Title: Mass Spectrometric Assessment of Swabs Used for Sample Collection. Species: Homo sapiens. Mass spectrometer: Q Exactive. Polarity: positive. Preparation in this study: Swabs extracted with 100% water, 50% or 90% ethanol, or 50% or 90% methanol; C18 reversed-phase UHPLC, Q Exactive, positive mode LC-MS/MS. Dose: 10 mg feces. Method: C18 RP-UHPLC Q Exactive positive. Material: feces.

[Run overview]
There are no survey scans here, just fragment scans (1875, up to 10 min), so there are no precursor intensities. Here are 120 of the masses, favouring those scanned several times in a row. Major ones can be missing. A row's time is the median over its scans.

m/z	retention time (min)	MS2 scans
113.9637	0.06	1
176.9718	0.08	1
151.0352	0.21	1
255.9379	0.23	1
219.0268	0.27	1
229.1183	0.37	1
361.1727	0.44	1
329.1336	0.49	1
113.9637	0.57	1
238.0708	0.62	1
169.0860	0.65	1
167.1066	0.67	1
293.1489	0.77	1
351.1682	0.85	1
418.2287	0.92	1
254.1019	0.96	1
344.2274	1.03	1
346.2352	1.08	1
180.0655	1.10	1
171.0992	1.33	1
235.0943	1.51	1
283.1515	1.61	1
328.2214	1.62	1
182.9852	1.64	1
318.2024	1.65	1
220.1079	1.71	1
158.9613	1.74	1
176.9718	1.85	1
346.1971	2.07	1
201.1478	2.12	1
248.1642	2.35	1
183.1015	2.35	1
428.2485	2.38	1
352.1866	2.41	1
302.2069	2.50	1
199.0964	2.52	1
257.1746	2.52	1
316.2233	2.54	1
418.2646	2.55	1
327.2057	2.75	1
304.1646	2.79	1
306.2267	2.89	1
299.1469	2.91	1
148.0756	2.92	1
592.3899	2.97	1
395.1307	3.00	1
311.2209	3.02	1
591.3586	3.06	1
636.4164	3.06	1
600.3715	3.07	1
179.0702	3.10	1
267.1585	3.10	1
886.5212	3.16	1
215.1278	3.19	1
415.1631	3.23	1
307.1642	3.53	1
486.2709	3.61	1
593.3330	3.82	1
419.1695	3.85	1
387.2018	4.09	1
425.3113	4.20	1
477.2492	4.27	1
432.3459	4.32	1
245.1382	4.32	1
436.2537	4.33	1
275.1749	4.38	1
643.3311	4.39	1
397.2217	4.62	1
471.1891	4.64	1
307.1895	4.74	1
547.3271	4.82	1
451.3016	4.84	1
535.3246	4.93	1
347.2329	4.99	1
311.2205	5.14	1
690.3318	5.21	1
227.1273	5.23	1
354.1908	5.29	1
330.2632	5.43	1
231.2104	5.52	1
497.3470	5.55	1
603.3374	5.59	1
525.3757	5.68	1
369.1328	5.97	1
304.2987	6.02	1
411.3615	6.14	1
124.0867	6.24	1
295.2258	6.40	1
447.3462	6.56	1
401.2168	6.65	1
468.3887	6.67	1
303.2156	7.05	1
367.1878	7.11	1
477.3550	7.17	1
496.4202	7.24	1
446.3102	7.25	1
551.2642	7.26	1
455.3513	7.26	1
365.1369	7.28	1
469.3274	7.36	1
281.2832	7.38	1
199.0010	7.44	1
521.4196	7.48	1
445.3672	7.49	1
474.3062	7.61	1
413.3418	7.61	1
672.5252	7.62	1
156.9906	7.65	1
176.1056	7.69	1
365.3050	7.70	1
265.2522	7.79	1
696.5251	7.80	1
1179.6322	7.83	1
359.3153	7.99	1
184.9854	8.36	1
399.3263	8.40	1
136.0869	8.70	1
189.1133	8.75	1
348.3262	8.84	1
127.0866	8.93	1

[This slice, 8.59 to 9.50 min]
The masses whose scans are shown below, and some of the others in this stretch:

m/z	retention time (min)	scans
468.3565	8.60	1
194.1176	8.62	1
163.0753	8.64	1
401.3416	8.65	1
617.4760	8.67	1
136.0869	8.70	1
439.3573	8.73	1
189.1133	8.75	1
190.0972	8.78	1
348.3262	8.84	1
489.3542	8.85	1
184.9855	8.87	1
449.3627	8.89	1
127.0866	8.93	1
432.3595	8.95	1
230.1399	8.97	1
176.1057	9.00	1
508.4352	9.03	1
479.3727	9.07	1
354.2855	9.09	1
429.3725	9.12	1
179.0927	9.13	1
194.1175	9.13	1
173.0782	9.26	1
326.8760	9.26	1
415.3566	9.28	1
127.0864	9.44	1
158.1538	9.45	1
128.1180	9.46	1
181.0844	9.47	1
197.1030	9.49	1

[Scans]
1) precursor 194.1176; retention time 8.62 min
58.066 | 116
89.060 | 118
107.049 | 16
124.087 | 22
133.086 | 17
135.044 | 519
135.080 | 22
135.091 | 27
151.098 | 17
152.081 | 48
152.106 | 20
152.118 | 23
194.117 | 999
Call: The ion is C11H16NO2+. Estimated probability 1.00.
Ranked candidates for C11H16NO2 [M]+: (4-carboxyphenyl)methyl-trimethylazanium, C[N+](C)(C)Cc1ccc(C(=O)O)cc1: 41%; other: 59%

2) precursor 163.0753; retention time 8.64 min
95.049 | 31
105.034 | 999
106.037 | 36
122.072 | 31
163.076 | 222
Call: The ion is C10H11O2+. Estimated probability 1.00.
Ranked candidates for C10H10O2 [M+H]+: Benzoylacetone, CC(=O)CC(=O)c1ccccc1: 48%; Allyl benzoate, C=CCOC(=O)c1ccccc1: 10%; other: 42%

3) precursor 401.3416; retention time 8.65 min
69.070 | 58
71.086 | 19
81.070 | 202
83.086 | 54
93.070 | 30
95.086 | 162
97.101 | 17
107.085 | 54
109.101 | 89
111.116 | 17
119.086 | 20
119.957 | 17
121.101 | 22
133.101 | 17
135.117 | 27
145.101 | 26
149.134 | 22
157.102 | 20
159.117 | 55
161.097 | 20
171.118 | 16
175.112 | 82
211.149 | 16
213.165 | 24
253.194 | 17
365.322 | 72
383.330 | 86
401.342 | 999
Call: The ion is C27H45O2+. Estimated probability 1.00. Likely class: Steroids and steroid derivatives.

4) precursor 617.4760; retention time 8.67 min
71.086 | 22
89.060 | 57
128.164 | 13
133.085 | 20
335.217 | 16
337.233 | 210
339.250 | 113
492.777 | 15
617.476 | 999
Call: Ion formula probably C36H66NaO6+. Estimated probability 0.68.

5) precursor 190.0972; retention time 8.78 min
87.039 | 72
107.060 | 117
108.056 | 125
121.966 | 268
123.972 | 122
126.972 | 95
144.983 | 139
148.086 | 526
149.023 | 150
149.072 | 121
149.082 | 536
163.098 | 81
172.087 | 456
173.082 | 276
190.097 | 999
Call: C10H12N3O+; most likely C10H11N3O as [M+H]+. No structure assigned.

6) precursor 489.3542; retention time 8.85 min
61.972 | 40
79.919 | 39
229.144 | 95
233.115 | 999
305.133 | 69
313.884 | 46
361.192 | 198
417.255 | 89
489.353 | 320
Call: C28H50NaO5+; most likely C28H50O5 as [M+Na]+. No structure assigned. Estimated probability 0.88.

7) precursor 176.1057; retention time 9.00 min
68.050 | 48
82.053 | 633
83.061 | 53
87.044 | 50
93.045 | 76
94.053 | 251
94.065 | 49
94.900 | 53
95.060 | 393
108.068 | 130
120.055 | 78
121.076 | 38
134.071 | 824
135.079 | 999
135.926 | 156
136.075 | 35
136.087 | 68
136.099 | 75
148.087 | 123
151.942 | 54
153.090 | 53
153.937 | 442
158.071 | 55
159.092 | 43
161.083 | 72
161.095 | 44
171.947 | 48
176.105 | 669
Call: Ion formula probably C11H14NO+. The call may need more than this one scan.

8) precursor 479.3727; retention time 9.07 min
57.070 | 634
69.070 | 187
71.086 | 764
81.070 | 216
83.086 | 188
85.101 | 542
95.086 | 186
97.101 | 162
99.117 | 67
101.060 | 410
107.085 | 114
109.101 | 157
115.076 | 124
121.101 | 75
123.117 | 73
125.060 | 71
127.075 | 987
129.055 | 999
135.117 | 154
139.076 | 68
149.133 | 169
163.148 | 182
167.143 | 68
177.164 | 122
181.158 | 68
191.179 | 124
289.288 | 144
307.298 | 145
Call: Best formula C29H50O5 as [M+H]+; not identified further.

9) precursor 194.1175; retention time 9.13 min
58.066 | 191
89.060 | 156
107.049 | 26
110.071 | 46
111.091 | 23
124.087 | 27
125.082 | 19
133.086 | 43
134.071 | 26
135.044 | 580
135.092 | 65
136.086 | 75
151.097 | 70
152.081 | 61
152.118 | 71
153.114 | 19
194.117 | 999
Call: The ion is C11H16NO2+. Estimated probability 1.00.
Ranked candidates for C11H16NO2 [M]+: (4-carboxyphenyl)methyl-trimethylazanium, C[N+](C)(C)Cc1ccc(C(=O)O)cc1: 41%; other: 59%

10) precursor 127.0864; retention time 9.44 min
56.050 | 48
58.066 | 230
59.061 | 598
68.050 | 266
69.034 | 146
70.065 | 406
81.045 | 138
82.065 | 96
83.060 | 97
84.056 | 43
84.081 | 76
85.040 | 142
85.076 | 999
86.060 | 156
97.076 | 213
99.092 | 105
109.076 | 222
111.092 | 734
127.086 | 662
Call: C6H11N2O+; most likely C6H10N2O as [M+H]+. No structure assigned. Estimated probability 0.83.

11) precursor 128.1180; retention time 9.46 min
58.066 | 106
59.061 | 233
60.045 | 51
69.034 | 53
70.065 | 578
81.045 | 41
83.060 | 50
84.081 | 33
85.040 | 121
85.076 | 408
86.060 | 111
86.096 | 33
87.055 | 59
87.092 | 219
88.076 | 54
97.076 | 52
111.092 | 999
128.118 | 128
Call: The ion is C6H14N3+. Estimated probability 1.00.

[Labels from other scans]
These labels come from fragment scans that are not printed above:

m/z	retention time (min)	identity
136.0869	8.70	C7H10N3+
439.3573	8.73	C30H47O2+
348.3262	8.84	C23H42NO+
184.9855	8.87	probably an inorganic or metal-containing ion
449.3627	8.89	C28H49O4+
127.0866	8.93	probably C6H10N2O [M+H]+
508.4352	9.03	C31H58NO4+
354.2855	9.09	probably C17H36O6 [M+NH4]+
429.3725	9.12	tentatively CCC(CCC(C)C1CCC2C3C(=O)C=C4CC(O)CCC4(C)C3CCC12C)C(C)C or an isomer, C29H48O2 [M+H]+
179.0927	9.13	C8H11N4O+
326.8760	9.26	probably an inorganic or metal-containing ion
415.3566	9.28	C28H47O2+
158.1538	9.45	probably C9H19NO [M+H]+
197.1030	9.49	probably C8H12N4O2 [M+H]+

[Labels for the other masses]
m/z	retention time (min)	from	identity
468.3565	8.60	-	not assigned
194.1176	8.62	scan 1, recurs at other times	C11H16NO2+ (perhaps background, or a peak's tail)
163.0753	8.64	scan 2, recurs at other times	C10H11O2+ (perhaps background, or a peak's tail)
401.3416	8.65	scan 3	C27H45O2+
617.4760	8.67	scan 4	tentatively C36H66NaO6+
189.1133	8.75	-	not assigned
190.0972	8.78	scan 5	probably C10H11N3O [M+H]+
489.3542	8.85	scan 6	probably C28H50O5 [M+Na]+
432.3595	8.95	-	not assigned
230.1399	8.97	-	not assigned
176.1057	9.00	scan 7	tentatively C11H14NO+
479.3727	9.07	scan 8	probably C29H50O5 [M+H]+
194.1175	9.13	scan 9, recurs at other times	C11H16NO2+ (perhaps background, or a peak's tail)
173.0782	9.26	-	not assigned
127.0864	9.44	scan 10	probably C6H10N2O [M+H]+
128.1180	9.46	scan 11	C6H14N3+
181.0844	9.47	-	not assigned